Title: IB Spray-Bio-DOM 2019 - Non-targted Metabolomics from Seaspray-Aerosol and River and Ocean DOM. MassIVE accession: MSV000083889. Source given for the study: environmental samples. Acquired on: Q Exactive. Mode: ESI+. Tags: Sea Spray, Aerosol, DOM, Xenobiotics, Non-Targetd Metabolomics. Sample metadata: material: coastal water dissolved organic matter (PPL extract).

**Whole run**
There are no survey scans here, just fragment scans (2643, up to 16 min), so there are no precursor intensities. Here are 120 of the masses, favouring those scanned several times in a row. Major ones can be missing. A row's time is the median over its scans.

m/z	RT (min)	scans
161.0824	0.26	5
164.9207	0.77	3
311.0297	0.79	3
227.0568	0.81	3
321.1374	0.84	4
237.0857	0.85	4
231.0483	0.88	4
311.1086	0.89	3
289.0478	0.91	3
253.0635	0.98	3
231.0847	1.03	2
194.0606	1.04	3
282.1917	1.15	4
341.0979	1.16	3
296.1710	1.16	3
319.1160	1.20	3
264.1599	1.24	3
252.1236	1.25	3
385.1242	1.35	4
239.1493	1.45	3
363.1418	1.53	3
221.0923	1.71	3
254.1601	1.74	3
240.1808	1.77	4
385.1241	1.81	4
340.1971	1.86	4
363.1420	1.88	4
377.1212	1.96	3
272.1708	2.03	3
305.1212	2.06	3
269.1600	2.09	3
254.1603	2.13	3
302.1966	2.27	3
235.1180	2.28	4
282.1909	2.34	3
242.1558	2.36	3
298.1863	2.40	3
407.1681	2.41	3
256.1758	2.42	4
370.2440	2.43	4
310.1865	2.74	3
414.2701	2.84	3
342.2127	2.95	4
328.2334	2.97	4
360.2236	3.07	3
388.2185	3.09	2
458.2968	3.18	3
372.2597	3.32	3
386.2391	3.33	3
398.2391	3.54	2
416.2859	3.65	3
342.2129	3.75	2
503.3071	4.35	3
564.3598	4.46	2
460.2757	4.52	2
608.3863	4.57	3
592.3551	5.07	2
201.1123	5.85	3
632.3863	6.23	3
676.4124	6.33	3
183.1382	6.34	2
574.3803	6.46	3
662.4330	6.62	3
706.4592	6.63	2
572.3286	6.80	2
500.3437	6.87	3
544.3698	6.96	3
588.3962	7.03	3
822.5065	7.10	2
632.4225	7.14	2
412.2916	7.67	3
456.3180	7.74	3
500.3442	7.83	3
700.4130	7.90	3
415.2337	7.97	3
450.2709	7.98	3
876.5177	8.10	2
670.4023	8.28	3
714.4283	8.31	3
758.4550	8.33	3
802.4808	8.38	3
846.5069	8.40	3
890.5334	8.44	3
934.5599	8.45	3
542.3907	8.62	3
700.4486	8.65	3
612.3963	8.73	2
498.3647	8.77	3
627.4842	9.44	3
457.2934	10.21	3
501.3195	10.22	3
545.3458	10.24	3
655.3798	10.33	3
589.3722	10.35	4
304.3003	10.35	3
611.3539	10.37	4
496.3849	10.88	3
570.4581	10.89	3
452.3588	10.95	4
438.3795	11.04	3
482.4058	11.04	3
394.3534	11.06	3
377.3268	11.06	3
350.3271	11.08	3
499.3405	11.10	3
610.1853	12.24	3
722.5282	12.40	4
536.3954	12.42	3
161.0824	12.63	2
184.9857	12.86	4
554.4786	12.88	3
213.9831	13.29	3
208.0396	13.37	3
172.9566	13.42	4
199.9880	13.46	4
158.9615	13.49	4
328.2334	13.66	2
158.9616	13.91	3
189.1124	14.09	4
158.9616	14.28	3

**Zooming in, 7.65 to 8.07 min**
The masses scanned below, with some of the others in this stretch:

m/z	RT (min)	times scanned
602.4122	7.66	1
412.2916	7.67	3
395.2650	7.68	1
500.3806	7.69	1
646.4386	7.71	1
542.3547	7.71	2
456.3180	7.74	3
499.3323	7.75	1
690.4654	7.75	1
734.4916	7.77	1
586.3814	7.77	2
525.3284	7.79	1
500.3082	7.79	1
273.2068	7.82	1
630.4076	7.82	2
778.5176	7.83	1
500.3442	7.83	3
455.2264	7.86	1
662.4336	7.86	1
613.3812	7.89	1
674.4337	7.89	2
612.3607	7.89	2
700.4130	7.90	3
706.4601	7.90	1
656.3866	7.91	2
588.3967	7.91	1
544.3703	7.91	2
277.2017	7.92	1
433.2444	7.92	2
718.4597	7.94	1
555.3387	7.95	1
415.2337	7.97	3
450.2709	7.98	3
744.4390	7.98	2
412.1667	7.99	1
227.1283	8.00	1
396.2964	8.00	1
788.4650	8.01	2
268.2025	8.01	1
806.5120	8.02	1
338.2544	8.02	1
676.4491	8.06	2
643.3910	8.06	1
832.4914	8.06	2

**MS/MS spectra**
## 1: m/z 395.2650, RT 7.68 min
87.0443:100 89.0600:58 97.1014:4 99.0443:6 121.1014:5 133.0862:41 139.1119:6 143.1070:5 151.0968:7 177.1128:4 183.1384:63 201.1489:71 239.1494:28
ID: Likely formula C19H38O8 ([M+H]+, ion C19H39O8+). A better scan would help confirm this. Confidence 0.83.
Annotated peaks:
239.1494 C10H23O6+
201.1489 C11H21O3+
183.1384 C11H19O2+
151.0968 C6H15O4+
143.1070 C8H15O2+
139.1119 C9H15O+
121.1014 C9H13+
99.0443 C5H7O2+
97.1014 C7H13+
89.0600 C4H9O2+
87.0443 C4H7O2+
Candidates for C19H38O8 [M+H]+, with the chance of each:
O=C(CCCCCCCCO)OCCOCCOCCOCCOCCO (in silico): 11%
not listed: 89%

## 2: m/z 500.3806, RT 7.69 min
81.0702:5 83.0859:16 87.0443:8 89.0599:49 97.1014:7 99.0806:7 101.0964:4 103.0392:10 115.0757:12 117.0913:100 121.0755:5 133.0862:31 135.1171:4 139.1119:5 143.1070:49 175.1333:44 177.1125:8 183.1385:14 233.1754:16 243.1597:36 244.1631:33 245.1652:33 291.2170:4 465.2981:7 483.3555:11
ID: [M+NH4]+ of C24H50O9; probably PPG (8), CC(O)COC(C)COC(C)COC(C)COC(C)COC(C)COC(C)COC(C)CO or a near isomer. Confidence 0.74. Likely class: Organooxygen compounds.
Annotated peaks:
243.1597 C13H23O4+
233.1754 C12H25O4+
183.1385 C11H19O2+
175.1333 C9H19O3+
143.1070 C8H15O2+
139.1119 C9H15O+
135.1171 C10H15+
117.0913 C6H13O2+
115.0757 C6H11O2+
103.0392 C4H7O3+
101.0964 C6H13O+
99.0806 C6H11O+
97.1014 C7H13+
89.0599 C4H9O2+
87.0443 C4H7O2+
83.0859 C6H11+
81.0702 C6H9+
Candidates for C24H50O9 [M+NH4]+, with the chance of each:
PPG (8), CC(O)COC(C)COC(C)COC(C)COC(C)COC(C)COC(C)COC(C)CO: 39%
CC(O)COC(C)COC(C)COC(C)COCC(C)OCC(C)OCC(C)OCC(C)O: 11%
OCCCOCCCOCCCOCCCOCCCOCCCOCCCOCCCO: 7%
not listed: 43%

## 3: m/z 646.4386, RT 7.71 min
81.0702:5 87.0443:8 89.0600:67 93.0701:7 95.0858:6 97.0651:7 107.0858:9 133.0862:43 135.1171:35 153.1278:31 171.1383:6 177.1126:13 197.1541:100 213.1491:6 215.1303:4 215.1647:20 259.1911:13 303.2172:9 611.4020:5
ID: Likely formula C30H60O13 ([M+NH4]+, ion C30H64NO13+). Confidence 0.99.
Annotated peaks:
611.4020 C30H59O12+ (H2O + NH3 lost)
303.2172 C16H31O5+
259.1911 C14H27O4+
215.1647 C12H23O3+
213.1491 C12H21O3+
197.1541 C12H21O2+
171.1383 C10H19O2+
153.1278 C10H17O+
135.1171 C10H15+
107.0858 C8H11+
97.0651 C6H9O+
95.0858 C7H11+
93.0701 C7H9+
89.0600 C4H9O2+
87.0443 C4H7O2+
81.0702 C6H9+
Candidates for C30H60O13 [M+NH4]+, with the chance of each:
O=C(CCCCCCCCCO)OCCOCCOCCOCCOCCOCCOCCOCCOCCOCCO (in silico): 12%
not listed: 88%

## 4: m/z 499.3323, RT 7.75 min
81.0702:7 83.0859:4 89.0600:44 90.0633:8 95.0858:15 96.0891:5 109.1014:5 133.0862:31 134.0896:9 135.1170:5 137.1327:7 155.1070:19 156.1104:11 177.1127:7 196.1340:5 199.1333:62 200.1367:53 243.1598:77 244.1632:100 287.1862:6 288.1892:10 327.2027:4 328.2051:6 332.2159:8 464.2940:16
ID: Ion formula probably C23H48NO10+. The selected precursor is its M+1 isotope peak. Confidence 0.73.

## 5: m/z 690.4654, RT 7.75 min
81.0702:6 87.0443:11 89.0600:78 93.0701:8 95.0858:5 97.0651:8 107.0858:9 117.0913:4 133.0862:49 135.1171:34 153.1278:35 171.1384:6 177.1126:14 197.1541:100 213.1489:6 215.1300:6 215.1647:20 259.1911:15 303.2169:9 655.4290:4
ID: Likely formula C32H64O14 ([M+NH4]+, ion C32H68NO14+). Confidence 0.76.
Annotated peaks:
655.4290 C32H63O13+ (H2O + NH3 lost)
303.2169 C16H31O5+
259.1911 C14H27O4+
215.1647 C12H23O3+
213.1489 C12H21O3+
197.1541 C12H21O2+
171.1384 C10H19O2+
153.1278 C10H17O+
135.1171 C10H15+
117.0913 C6H13O2+
107.0858 C8H11+
97.0651 C6H9O+
95.0858 C7H11+
93.0701 C7H9+
89.0600 C4H9O2+
87.0443 C4H7O2+
81.0702 C6H9+
Candidates for C32H64O14 [M+NH4]+, with the chance of each:
O=C(CCCCCCCCCO)OCCOCCOCCOCCOCCOCCOCCOCCOCCOCCOCCO (in silico): 11%
not listed: 89%

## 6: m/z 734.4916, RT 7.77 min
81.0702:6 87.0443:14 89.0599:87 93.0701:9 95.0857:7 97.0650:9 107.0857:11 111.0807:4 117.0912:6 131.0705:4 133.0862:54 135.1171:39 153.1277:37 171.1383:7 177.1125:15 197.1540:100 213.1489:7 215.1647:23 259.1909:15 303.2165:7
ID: Ion formula probably C34H72NO15+. This spectrum alone may not be enough to confirm it. Confidence 0.61.
Annotated peaks:
303.2165 C16H31O5+
259.1909 C14H27O4+
215.1647 C12H23O3+
213.1489 C12H21O3+
197.1540 C12H21O2+
171.1383 C10H19O2+
153.1277 C10H17O+
135.1171 C10H15+
131.0705 C6H11O3+
117.0912 C6H13O2+
111.0807 C7H11O+
107.0857 C8H11+
97.0650 C6H9O+
95.0857 C7H11+
93.0701 C7H9+
89.0599 C4H9O2+
87.0443 C4H7O2+
81.0702 C6H9+
Candidates for C34H68O15 [M+NH4]+, with the chance of each:
CCCCCCCCOCCOCCOCCOCCOCCOCCOCCOCCOCCOCCOCCOCCOCC(=O)O: 33%
not listed: 67%

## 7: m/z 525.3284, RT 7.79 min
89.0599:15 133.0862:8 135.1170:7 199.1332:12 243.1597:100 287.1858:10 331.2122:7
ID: Ion formula probably C25H49O11+. Confidence 0.50.
Annotated peaks:
331.2122 C17H31O6+
287.1858 C15H27O5+
243.1597 C13H23O4+
199.1332 C11H19O3+
135.1170 C10H15+
89.0599 C4H9O2+

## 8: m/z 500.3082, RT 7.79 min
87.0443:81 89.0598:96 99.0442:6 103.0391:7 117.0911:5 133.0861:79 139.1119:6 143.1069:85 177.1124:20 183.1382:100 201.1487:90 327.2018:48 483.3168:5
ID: Fragments with one fitting formula: 143.1069 C8H15O2+, 139.1119 C9H15O+, 103.0391 C4H7O3+, 99.0442 C5H7O2+, 89.0598 C4H9O2+, 87.0443 C4H7O2+. Commonly read as 89.0598 (polyethylene glycol unit), though other structures fit. Ranked ion formulas (unconfirmed): C22H46NO11+, score 0.43. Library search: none.

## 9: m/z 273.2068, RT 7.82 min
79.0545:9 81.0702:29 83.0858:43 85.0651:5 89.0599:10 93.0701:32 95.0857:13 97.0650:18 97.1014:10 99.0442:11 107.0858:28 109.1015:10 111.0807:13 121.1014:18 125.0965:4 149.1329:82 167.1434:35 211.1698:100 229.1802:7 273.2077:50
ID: Ion formula C15H29O4+; adduct and structure open. Confidence 1.00. Likely class: Fatty Acyls.
Annotated peaks:
273.2077 C15H29O4+ precursor
229.1802 C13H25O3+ (C2H4O lost)
211.1698 C13H23O2+ (C2H6O2 lost)
167.1434 C11H19O+
149.1329 C11H17+
125.0965 C8H13O+
121.1014 C9H13+
111.0807 C7H11O+
109.1015 C8H13+
107.0858 C8H11+
99.0442 C5H7O2+
97.1014 C7H13+
97.0650 C6H9O+
95.0857 C7H11+
93.0701 C7H9+
85.0651 C5H9O+
83.0858 C6H11+
81.0702 C6H9+
79.0545 C6H7+

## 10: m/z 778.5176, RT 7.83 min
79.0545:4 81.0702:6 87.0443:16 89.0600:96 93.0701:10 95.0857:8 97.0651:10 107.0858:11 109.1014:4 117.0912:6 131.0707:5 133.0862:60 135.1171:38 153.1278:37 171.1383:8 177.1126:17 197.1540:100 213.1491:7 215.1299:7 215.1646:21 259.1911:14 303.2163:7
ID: Fragments with one fitting formula: 171.1383 C10H19O2+, 153.1278 C10H17O+, 135.1171 C10H15+, 117.0912 C6H13O2+, 107.0858 C8H11+, 97.0651 C6H9O+, 95.0857 C7H11+, 93.0701 C7H9+, 89.0600 C4H9O2+, 87.0443 C4H7O2+, 81.0702 C6H9+. Commonly read as 89.0600 (polyethylene glycol unit), though other structures fit. No confident formula. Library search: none.

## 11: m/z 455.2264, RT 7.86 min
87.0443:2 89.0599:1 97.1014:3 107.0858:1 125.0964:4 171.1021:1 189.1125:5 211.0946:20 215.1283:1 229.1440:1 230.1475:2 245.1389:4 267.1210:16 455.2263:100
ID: Ion formula probably C21H36NaO9+.
Annotated peaks:
455.2263 C21H36NaO9+ precursor
267.1210 C12H20NaO5+
245.1389 C12H21O5+
229.1440 C12H21O4+
215.1283 C11H19O4+
211.0946 C9H16NaO4+
189.1125 C9H17O4+
171.1021 C9H15O3+
125.0964 C8H13O+
107.0858 C8H11+
97.1014 C7H13+
89.0599 C4H9O2+
87.0443 C4H7O2+

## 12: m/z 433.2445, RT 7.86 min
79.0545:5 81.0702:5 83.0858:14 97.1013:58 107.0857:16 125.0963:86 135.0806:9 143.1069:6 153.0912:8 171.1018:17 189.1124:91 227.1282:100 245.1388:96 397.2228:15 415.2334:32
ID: Ion formula probably C21H37O9+.
Annotated peaks:
415.2334 C21H35O8+ (H2O lost)
397.2228 C21H33O7+ (2 H2O lost)
245.1388 C12H21O5+
227.1282 C12H19O4+
189.1124 C9H17O4+
171.1018 C9H15O3+
153.0912 C9H13O2+
143.1069 C8H15O2+
135.0806 C9H11O+
125.0963 C8H13O+
107.0857 C8H11+
97.1013 C7H13+
83.0858 C6H11+
81.0702 C6H9+
79.0545 C6H7+

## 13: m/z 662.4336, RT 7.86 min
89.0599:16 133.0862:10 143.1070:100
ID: Likely CCCCCC(=O)OCCOCCOCCOCCOCCOCCOCCOCCOCCOCCOCCOCCO (C30H60O14, [M+NH4]+). Confidence 0.74.
Annotated peaks:
143.1070 C8H15O2+ from *CCOC(=O)CCCCC
89.0599 C4H9O2+ from *CCOCCO
Candidates for C30H60O14 [M+NH4]+, with the chance of each:
CCCCCC(=O)OCCOCCOCCOCCOCCOCCOCCOCCOCCOCCOCCOCCO: 74%
not listed: 26%

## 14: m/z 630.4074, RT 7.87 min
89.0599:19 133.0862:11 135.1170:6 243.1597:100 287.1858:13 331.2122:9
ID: Likely formula C29H56O13 ([M+NH4]+, ion C29H60NO13+). Confidence 0.88.
Annotated peaks:
331.2122 C17H31O6+
287.1858 C15H27O5+
243.1597 C13H23O4+
135.1170 C10H15+
89.0599 C4H9O2+
Candidates for C29H56O13 [M+NH4]+, with the chance of each:
O=C(O)CCCCCCCCCC(=O)OCCOCCOCCOCCOCCOCCOCCOCCOCCO (in silico): 9%
O=C(CCCCCCCCCC(=O)OCCOCCOCCOCCOCCO)OCCOCCOCCOCCO (in silico): 3%
not listed: 88%

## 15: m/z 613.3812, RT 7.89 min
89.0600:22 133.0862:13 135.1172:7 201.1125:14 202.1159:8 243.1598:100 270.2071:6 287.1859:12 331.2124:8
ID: Comes out with scan 14, and the two masses fit one molecule, C29H56O13, as [M+NH4]+ there and [M+H]+ here. That would make the ion C29H57O13+.
Annotated peaks:
331.2124 C17H31O6+
287.1859 C15H27O5+
243.1598 C13H23O4+
201.1125 C10H17O4+
135.1172 C10H15+
89.0600 C4H9O2+

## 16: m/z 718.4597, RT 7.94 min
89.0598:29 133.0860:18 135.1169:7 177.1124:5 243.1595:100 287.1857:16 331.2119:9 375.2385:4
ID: Likely formula C33H64O15 ([M+NH4]+, ion C33H68NO15+). Confidence 0.77.
Annotated peaks:
375.2385 C19H35O7+
331.2119 C17H31O6+
287.1857 C15H27O5+
243.1595 C13H23O4+
135.1169 C10H15+
89.0598 C4H9O2+

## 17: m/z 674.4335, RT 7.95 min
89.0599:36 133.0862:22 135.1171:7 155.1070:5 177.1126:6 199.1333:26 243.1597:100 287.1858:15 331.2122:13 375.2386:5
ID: Likely formula C31H60O14 ([M+NH4]+, ion C31H64NO14+). Confidence 0.89.
Annotated peaks:
331.2122 C17H31O6+
287.1858 C15H27O5+
243.1597 C13H23O4+
199.1333 C11H19O3+
155.1070 C9H15O2+
135.1171 C10H15+
89.0599 C4H9O2+
Candidates for C31H60O14 [M+NH4]+, with the chance of each:
O=C(O)CCCCCCCCCC(=O)OCCOCCOCCOCCOCCOCCOCCOCCOCCOCCO (in silico): 9%
O=C(CCCCCCCCCC(=O)OCCOCCOCCOCCOCCOCCO)OCCOCCOCCOCCO (in silico): 3%
not listed: 88%

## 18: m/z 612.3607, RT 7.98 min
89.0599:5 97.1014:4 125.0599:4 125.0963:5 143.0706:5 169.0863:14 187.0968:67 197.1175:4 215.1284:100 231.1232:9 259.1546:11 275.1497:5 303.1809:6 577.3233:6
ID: Likely formula C28H50O13 ([M+NH4]+, ion C28H54NO13+). Confidence 0.99.
Annotated peaks:
577.3233 C28H49O12+ (H2O + NH3 lost)
303.1809 C15H27O6+
275.1497 C13H23O6+
259.1546 C13H23O5+
231.1232 C11H19O5+
215.1284 C11H19O4+
197.1175 C11H17O3+
187.0968 C9H15O4+
169.0863 C9H13O3+
143.0706 C7H11O3+
125.0963 C8H13O+
125.0599 C7H9O2+
97.1014 C7H13+
89.0599 C4H9O2+

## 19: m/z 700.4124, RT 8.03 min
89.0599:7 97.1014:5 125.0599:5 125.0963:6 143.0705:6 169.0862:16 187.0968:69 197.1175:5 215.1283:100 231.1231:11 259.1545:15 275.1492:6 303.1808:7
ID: Likely formula C32H58O15 ([M+NH4]+, ion C32H62NO15+). Confidence 0.95.
Annotated peaks:
303.1808 C15H27O6+
275.1492 C13H23O6+
259.1545 C13H23O5+
231.1231 C11H19O5+
215.1283 C11H19O4+
197.1175 C11H17O3+
187.0968 C9H15O4+
169.0862 C9H13O3+
143.0705 C7H11O3+
125.0963 C8H13O+
125.0599 C7H9O2+
97.1014 C7H13+
89.0599 C4H9O2+

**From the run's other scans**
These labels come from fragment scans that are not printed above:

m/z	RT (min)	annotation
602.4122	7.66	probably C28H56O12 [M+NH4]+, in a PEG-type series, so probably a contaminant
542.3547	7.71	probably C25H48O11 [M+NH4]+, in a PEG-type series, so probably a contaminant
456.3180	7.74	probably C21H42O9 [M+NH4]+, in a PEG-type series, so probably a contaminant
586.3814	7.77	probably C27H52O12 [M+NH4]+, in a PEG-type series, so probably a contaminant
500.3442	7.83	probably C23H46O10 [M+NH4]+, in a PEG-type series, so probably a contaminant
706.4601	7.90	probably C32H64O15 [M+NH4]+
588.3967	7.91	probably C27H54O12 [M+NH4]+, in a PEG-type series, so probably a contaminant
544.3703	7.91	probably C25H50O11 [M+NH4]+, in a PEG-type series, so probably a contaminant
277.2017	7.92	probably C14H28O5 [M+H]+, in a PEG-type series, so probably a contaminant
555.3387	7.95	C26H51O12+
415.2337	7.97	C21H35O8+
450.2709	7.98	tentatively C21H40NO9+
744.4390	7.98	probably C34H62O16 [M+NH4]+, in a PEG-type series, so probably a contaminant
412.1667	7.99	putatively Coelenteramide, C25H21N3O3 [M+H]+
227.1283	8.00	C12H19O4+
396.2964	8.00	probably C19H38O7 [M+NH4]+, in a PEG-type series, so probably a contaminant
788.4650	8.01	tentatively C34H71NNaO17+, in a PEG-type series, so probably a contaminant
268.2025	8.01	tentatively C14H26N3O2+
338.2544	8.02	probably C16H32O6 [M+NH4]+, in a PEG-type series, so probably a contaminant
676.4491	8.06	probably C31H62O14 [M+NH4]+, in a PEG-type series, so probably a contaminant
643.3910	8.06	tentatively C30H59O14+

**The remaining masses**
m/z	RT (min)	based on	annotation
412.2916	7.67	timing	probably [M+NH4]+ of the molecule that gives 395.2650 (C19H38O8)
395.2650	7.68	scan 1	probably C19H38O8 [M+H]+
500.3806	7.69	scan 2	likely PPG (8) or an isomer, C24H50O9 [M+NH4]+, usually a lab contaminant
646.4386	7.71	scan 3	probably C30H60O13 [M+NH4]+, in a PEG-type series, so probably a contaminant
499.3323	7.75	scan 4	perhaps an isotope peak of C23H48NO10+
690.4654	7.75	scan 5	probably C32H64O14 [M+NH4]+, in a PEG-type series, so probably a contaminant
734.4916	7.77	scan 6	tentatively C34H72NO15+, in a PEG-type series, so probably a contaminant
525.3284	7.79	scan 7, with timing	probably [M+H]+ of the molecule that gives 542.3547 (C25H48O11), in a PEG-type series, so probably a contaminant
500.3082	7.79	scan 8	unassigned
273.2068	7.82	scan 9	C15H29O4+
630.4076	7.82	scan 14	probably C29H56O13 [M+NH4]+, in a PEG-type series, so probably a contaminant
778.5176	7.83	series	probably an ethoxylated polymer, one of a series 44.026 Da apart in neutral mass
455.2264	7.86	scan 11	tentatively C21H36NaO9+
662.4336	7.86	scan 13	likely CCCCCC(=O)OCCOCCOCCOCCOCCOCCOCCOCCOCCOCCOCCOCCO, C30H60O14 [M+NH4]+, usually a lab contaminant
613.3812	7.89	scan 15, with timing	probably [M+H]+ of the molecule that gives 630.4076 (C29H56O13), in a PEG-type series, so probably a contaminant
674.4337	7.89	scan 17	probably C31H60O14 [M+NH4]+, in a PEG-type series, so probably a contaminant
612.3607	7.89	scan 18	probably C28H50O13 [M+NH4]+, in a PEG-type series, so probably a contaminant
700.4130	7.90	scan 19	probably C32H58O15 [M+NH4]+, in a PEG-type series, so probably a contaminant
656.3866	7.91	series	probably an ethoxylated polymer, one of a series 44.026 Da apart in neutral mass
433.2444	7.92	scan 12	tentatively C21H37O9+
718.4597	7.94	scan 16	probably C33H64O15 [M+NH4]+, in a PEG-type series, so probably a contaminant
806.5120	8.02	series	probably an ethoxylated polymer, one of a series 44.026 Da apart in neutral mass
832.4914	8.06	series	probably an ethoxylated polymer, one of a series 44.026 Da apart in neutral mass

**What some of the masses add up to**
- At 7.68 min, 2 masses probably come from one molecule, C19H38O8: 395.2650 [M+H]+ and 412.2916 [M+NH4]+.
- At 7.71 min, 2 masses probably come from one molecule, C25H48O11, in a PEG-type series, so probably a contaminant: 542.3547 [M+NH4]+ and 525.3284 [M+H]+.
- At 7.82 min, 2 masses probably come from one molecule, C29H56O13, in a PEG-type series, so probably a contaminant: 630.4076 [M+NH4]+ and 613.3812 [M+H]+.